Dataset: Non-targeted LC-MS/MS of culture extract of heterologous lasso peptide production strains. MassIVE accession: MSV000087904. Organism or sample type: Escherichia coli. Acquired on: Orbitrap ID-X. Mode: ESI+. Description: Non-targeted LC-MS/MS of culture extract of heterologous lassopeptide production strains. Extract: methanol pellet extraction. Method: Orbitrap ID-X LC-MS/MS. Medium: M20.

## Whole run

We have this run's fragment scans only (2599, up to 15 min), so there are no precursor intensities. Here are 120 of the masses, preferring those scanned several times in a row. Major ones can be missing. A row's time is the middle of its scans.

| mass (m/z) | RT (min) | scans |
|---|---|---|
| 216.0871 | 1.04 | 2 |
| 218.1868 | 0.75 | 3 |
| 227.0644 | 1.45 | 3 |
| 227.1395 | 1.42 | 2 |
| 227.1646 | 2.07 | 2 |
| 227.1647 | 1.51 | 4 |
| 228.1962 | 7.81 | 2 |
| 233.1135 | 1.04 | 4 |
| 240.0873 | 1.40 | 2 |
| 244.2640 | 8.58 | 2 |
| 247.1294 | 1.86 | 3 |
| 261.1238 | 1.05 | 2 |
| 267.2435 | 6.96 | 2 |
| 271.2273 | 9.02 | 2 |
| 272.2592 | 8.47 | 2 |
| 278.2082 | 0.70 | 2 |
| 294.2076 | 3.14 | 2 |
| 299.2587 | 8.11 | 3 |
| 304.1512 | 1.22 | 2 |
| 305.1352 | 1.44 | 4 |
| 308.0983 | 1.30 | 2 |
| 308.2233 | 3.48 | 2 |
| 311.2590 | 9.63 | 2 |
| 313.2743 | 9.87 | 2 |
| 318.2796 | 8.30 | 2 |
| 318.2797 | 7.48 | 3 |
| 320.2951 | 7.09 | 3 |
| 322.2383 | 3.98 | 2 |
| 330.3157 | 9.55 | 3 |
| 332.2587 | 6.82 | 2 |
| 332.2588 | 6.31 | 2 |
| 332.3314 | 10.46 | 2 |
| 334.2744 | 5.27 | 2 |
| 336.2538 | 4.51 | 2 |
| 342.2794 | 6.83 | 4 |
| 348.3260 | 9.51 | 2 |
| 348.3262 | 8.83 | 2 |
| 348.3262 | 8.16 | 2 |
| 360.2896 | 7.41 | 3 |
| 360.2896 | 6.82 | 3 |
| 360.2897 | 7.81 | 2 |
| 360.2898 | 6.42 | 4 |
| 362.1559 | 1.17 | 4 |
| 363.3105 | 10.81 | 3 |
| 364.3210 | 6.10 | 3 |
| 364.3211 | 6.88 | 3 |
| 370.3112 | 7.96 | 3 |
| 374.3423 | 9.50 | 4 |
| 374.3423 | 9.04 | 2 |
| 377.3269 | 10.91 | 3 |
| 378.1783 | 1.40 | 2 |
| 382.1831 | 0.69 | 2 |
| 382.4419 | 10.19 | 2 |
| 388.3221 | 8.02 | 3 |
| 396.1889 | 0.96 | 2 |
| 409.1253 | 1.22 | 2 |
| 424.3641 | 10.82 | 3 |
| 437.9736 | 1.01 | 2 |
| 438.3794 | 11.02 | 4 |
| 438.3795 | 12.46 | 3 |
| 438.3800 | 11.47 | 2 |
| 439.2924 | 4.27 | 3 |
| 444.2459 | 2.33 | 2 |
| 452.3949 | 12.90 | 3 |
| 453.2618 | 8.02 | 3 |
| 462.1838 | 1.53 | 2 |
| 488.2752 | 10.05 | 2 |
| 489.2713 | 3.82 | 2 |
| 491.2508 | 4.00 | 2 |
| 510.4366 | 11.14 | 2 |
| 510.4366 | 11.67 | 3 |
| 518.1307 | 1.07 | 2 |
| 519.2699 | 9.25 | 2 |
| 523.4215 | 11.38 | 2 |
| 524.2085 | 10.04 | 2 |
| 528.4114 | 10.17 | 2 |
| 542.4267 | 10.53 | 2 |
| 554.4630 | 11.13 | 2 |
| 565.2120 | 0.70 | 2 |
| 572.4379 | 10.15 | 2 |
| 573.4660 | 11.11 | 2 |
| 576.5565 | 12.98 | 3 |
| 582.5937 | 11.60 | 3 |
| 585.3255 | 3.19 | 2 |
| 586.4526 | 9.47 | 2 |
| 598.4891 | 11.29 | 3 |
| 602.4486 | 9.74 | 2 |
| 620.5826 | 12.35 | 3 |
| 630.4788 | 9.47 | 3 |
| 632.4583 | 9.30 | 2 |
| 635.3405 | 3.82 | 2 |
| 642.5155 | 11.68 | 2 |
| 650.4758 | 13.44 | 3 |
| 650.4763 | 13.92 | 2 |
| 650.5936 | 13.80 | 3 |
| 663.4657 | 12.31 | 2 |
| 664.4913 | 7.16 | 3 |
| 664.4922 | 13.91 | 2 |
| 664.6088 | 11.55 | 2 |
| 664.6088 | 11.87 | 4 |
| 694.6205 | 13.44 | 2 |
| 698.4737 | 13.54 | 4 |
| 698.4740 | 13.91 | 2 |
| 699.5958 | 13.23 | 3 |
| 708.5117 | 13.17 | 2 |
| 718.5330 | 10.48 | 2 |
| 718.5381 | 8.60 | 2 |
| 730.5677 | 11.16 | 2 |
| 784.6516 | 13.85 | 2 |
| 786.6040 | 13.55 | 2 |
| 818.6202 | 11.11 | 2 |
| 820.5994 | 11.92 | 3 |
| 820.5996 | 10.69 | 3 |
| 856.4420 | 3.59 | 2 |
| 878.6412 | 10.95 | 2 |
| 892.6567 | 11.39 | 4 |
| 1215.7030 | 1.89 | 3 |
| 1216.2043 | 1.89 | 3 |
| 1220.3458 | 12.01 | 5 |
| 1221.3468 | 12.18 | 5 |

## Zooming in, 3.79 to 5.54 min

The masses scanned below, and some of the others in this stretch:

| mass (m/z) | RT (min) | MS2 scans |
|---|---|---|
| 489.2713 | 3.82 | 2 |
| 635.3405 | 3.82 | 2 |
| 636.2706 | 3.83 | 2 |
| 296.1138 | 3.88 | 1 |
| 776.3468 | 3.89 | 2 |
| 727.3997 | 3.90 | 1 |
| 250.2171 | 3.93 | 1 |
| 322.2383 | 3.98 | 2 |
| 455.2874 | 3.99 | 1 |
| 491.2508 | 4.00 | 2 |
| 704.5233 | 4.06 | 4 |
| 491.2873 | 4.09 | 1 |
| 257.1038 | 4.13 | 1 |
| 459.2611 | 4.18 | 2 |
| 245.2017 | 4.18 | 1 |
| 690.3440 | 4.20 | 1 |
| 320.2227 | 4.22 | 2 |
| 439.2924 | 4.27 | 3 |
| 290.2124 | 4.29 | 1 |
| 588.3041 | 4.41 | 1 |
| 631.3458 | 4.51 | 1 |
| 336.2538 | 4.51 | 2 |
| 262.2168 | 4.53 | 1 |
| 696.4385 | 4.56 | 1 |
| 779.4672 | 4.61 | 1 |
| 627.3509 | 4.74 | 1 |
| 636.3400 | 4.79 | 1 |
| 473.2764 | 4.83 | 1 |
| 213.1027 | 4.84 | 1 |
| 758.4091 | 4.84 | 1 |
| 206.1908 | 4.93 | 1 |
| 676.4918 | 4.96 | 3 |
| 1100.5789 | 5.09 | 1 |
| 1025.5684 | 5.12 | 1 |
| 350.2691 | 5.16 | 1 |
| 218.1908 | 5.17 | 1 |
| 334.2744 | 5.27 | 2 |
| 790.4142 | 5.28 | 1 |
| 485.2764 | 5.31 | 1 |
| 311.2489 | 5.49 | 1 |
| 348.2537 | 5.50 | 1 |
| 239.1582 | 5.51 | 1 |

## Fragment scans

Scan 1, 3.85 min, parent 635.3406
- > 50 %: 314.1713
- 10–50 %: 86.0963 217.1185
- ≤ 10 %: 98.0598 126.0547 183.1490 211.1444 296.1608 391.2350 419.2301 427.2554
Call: C30H47N6O9+; most likely C30H46N6O9 as [M+H]+. No structure assigned. (p = 0.94).
Assigned peaks: 86.0963 C5H12N+ | 183.1490 C10H19N2O+ | 296.1608 C14H22N3O4+ | 314.1713 C14H24N3O5+ | 427.2554 C20H35N4O6+
Possible structures for C30H46N6O9 [M+H]+ (probability): CC(C)CC(NC(=O)C1CCCN1C(=O)C1CCC(=O)N1)C(=O)N1CCCC1C(=O)N1CCCC1C(=O)NC(C(=O)O)C(C)O (in silico), p=0.13 | CCC(C)C(NC(=O)C1CCCN1C(=O)C1CCC(=O)N1)C(=O)N1CCCC1C(=O)N1CCCC1C(=O)NC(C(=O)O)C(C)O (in silico), p=0.03 | something else, p=0.84

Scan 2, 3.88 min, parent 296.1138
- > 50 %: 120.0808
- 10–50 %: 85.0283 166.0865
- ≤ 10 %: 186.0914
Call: C14H18NO6+; most likely C14H17NO6 as [M+H]+. No structure assigned. (p = 0.98). Class: Carboxylic acids and derivatives.
Assigned peaks: 85.0283 C4H5O2+ | 120.0808 C8H10N+ | 166.0865 C9H12NO2+
Possible structures for C14H17NO6 [M+H]+ (probability): O=C(CCC(O)C(=O)O)NC(Cc1ccccc1)C(=O)O (in silico), p=0.20 | 2-[[(1R)-1-carboxy-2-phenylethyl]amino]pentanedioic acid, O=C(O)CCC(NC(Cc1ccccc1)C(=O)O)C(=O)O, p=0.03 | something else, p=0.77

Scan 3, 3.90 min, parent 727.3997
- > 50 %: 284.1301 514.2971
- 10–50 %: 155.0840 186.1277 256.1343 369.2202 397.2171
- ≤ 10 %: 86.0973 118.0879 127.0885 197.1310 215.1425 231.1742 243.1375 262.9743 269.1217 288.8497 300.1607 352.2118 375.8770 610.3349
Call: C32H55N8O11+; most likely C32H54N8O11 as [M+H]+. No structure assigned. (p = 0.94).
Assigned peaks: 86.0973 C5H12N+ | 186.1277 C13H16N+ | 215.1425 C15H19O+ | 231.1742 C16H23O+ | 243.1375 C16H19O2+
Possible structures for C32H54N8O11 [M+H]+ (probability): CCC(C)C(NC(=O)C(CCC(=O)O)NC(=O)CNC(=O)C1CCCN1C(=O)C(NC(=O)C(N)CC(N)=O)C(C)C)C(=O)NC(C(=O)O)C(C)C (in silico), p=0.08 | CC(C)CC(NC(=O)C(CCC(=O)O)NC(=O)CNC(=O)C1CCCN1C(=O)C(NC(=O)C(N)CC(N)=O)C(C)C)C(=O)NC(C(=O)O)C(C)C (in silico), p=0.03 | something else, p=0.89

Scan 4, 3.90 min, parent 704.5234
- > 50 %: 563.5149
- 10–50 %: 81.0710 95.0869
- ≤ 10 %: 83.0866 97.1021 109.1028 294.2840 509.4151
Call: The ion is C38H75NO8P+. (p = 0.91). Class: Glycerophospholipids.
Assigned peaks: 97.1021 C7H13+ | 563.5149 C33H72O4P+

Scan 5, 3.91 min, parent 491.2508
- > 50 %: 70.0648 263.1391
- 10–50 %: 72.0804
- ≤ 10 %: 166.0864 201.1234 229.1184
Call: The ion is C24H35N4O7+. (p = 1.00). Class: Carboxylic acids and derivatives.
Assigned peaks: 70.0648 C4H8N+ | 72.0804 C4H10N+ | 166.0864 C9H12NO2+ | 201.1234 C9H17N2O3+ | 229.1184 C10H17N2O4+ | 263.1391 C14H19N2O3+

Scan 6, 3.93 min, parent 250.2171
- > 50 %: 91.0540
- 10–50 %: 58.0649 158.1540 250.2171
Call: C16H28NO+; most likely C16H27NO as [M+H]+. No structure assigned. (p = 0.90). Class: Benzene and substituted derivatives.
Assigned peaks: 58.0649 C3H8N+ | 91.0540 C7H7+ | 158.1540 C9H20NO+ (C7H8 lost) | 250.2171 C16H28NO+ precursor

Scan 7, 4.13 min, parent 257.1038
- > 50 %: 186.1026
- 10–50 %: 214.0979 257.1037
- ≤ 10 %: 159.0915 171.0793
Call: C13H13N4O2+; most likely C13H12N4O2 as [M+H]+. No structure assigned. (p = 0.99).
Assigned peaks: 159.0915 C10H11N2+ (C3H2N2O2 lost) | 186.1026 C11H12N3+ (C2HNO2 lost) | 214.0979 C12H12N3O+ (HNCO lost) | 257.1037 C13H13N4O2+ precursor
Possible structures for C13H12N4O2 [M+H]+ (probability): Lumiflavin, Cc1cc2nc3c(O)nc(=O)nc-3n(C)c2cc1C, p=0.61 | something else, p=0.39

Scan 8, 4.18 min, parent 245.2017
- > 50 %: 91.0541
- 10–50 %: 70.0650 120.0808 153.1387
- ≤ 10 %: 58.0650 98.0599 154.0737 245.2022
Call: The ion is C16H25N2+. (p = 0.99).
Assigned peaks: 58.0650 C3H8N+ | 70.0650 C4H8N+ | 91.0541 C7H7+ | 120.0808 C8H10N+ | 153.1387 C9H17N2+ (C7H8 lost) | 245.2022 C16H25N2+ precursor

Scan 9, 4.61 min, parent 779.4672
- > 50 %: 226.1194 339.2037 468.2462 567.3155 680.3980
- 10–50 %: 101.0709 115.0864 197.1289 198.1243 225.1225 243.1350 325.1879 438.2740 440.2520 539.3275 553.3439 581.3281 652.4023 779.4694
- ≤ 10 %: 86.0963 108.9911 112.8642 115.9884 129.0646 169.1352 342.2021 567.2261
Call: C37H63N8O10+; most likely C37H62N8O10 as [M+H]+. No structure assigned. (p = 0.92).
Assigned peaks: 86.0963 C5H12N+ | 101.0709 C4H9N2O+ | 115.0864 C5H11N2O+ | 197.1289 C10H17N2O2+ | 198.1243 C9H16N3O2+ | 225.1225 C11H17N2O3+ | 226.1194 C12H18O4+• | 243.1350 C12H15N6+ | 438.2740 C26H36N3O3+ | 581.3281 C27H45N6O8+ | 680.3980 C32H54N7O9+ (C5H9NO lost) | 779.4694 C37H63N8O10+ precursor

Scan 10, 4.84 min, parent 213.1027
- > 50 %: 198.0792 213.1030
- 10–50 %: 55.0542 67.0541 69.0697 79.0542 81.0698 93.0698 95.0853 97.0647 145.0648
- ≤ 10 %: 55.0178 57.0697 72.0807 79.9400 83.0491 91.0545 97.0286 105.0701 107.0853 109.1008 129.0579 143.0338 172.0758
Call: Likely Harmine, COc1ccc2c(c1)[nH]c1c(C)nccc12 (C13H12N2O, [M+H]+). (p = 0.88). Class: Harmala alkaloids.
Assigned peaks: 55.0178 C3H3O+ | 55.0542 C4H7+ | 67.0541 C5H7+ | 69.0697 C5H9+ | 79.0542 C6H7+ | 81.0698 C6H9+ | 83.0491 C5H7O+ | 91.0545 C7H7+ | 93.0698 C7H9+ | 97.0647 C6H9O+ | 105.0701 C8H9+ | 145.0648 C10H9O+ (C3H4N2 lost) | 172.0758 C11H10NO+ (C2H3N lost) | 198.0792 C12H10N2O+• | 213.1030 C13H13N2O+ precursor
Possible structures for C13H12N2O [M+H]+ (probability): Harmine, COc1ccc2c(c1)[nH]c1c(C)nccc12, p=0.88 | 6-Methoxyharman, COc1ccc2[nH]c3c(C)nccc3c2c1, p=0.03 | something else, p=0.09

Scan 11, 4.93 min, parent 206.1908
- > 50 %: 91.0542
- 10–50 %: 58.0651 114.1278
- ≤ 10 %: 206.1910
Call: C14H24N+; most likely C14H23N as [M+H]+. No structure assigned. (p = 0.91). Class: Benzene and substituted derivatives.
Assigned peaks: 58.0651 C3H8N+ | 91.0542 C7H7+ | 114.1278 C7H16N+ (C7H8 lost) | 206.1910 C14H24N+ precursor
Possible structures (probability): N-benzylheptan-1-amine, CCCCCCCNCc1ccccc1 as [M+H]+, p=0.06 | benzyl-dimethyl-(3-methylbutyl)azanium, CC(C)CC[N+](C)(C)Cc1ccccc1 as [M]+, p=0.03 | Phenylpropylaminopentane, CCCNC(CCC)Cc1ccccc1 as [M+H]+, p=0.03 | something else, p=0.88

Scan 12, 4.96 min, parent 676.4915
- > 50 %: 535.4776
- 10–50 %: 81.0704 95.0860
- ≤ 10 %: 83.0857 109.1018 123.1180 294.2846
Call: The ion is C36H71NO8P+. A better scan would help confirm this.

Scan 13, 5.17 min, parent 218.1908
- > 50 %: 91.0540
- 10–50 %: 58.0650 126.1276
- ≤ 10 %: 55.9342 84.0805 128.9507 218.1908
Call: C15H24N+; most likely C15H24N as [M]+. No structure assigned. (p = 0.87). Class: Benzene and substituted derivatives.
Assigned peaks: 58.0650 C3H8N+ | 84.0805 C5H10N+ | 91.0540 C7H7+ | 126.1276 C8H16N+ (C7H8 lost) | 218.1908 C15H24N+ precursor
Possible structures for C15H24N [M]+ (probability): C=CCCCC[N+](C)(C)Cc1ccccc1 (in silico), p=0.10 | C[N+]1(Cc2ccccc2)CCCCCCC1 (in silico), p=0.03 | something else, p=0.87

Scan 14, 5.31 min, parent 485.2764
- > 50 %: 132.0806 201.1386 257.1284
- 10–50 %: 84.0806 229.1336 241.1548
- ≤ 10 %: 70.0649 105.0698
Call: The ion is C26H37N4O5+. (p = 0.98). Class: Carboxylic acids and derivatives.
Assigned peaks: 70.0649 C4H8N+ | 84.0806 C5H10N+ | 132.0806 C9H10N+ | 201.1386 C13H17N2+ | 229.1336 C14H17N2O+ | 241.1548 C12H21N2O3+ | 257.1284 C15H17N2O2+

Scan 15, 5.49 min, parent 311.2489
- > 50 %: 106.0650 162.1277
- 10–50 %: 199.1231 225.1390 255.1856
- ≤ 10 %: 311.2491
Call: The ion is C21H31N2+. (p = 1.00). Class: Benzene and substituted derivatives.
Assigned peaks: 106.0650 C7H8N+ | 162.1277 C11H16N+ | 199.1231 C13H15N2+ | 225.1390 C15H17N2+ (C6H14 lost) | 255.1856 C17H23N2+ (C4H8 lost) | 311.2491 C21H31N2+ precursor

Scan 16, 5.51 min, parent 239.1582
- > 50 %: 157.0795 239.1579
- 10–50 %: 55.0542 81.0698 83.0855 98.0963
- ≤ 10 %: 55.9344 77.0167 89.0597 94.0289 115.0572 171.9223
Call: C13H23N2S+; most likely C13H22N2S as [M+H]+. No structure assigned. (p = 0.90).
Assigned peaks: 55.0542 C4H7+ | 81.0698 C6H9+ | 83.0855 C6H11+ | 98.0963 C6H12N+ | 157.0795 C7H13N2S+ (C6H10 lost) | 239.1579 C13H23N2S+ precursor

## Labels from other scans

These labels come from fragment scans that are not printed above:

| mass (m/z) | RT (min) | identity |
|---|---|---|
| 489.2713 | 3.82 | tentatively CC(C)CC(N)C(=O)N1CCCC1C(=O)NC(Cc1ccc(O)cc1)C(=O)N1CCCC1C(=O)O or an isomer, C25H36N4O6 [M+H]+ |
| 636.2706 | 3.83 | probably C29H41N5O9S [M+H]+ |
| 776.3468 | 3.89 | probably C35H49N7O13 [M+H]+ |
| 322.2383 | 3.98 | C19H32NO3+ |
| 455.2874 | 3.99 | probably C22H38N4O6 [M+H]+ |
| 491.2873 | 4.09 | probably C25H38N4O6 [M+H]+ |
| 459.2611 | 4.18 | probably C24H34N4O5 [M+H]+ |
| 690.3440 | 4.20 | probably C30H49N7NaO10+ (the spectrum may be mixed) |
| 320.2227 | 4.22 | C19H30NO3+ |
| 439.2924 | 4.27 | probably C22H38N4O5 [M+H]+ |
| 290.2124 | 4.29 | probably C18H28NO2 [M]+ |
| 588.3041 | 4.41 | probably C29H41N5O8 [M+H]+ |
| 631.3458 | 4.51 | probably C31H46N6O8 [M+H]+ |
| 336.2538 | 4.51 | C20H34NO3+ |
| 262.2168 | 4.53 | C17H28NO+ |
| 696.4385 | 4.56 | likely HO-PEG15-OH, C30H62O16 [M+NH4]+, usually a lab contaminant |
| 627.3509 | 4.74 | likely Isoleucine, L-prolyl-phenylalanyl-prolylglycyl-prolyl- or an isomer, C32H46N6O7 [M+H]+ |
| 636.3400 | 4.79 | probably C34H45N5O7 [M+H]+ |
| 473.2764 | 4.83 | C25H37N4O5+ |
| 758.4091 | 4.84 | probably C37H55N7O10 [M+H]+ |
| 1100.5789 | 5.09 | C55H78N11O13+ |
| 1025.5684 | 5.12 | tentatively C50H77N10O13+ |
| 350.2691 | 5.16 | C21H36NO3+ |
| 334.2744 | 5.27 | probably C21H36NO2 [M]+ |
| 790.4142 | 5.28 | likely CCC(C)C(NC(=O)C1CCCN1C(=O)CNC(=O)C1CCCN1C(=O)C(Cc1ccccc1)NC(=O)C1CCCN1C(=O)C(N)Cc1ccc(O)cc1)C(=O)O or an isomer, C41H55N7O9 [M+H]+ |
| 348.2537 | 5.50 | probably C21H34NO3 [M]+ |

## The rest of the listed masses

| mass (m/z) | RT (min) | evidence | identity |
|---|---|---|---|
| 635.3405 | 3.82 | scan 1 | probably C30H46N6O9 [M+H]+ |
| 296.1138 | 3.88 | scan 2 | probably C14H17NO6 [M+H]+ |
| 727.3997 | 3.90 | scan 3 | probably C32H54N8O11 [M+H]+ |
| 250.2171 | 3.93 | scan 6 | probably C16H27NO [M+H]+ |
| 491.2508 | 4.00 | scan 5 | C24H35N4O7+ |
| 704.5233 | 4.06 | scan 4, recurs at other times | C38H75NO8P+ (perhaps background, or a peak's tail) |
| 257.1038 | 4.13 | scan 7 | probably C13H12N4O2 [M+H]+ |
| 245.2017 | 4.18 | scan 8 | C16H25N2+ |
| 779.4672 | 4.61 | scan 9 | probably C37H62N8O10 [M+H]+ |
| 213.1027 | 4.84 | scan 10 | likely Harmine, C13H12N2O [M+H]+ |
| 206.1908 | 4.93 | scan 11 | probably C14H23N [M+H]+ |
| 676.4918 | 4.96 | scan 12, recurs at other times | probably C36H71NO8P+ (perhaps background, or a peak's tail) |
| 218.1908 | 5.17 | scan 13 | probably C15H24N [M]+ |
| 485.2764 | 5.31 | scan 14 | C26H37N4O5+ |
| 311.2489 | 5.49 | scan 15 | C21H31N2+ |
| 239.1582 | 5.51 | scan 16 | probably C13H22N2S [M+H]+ |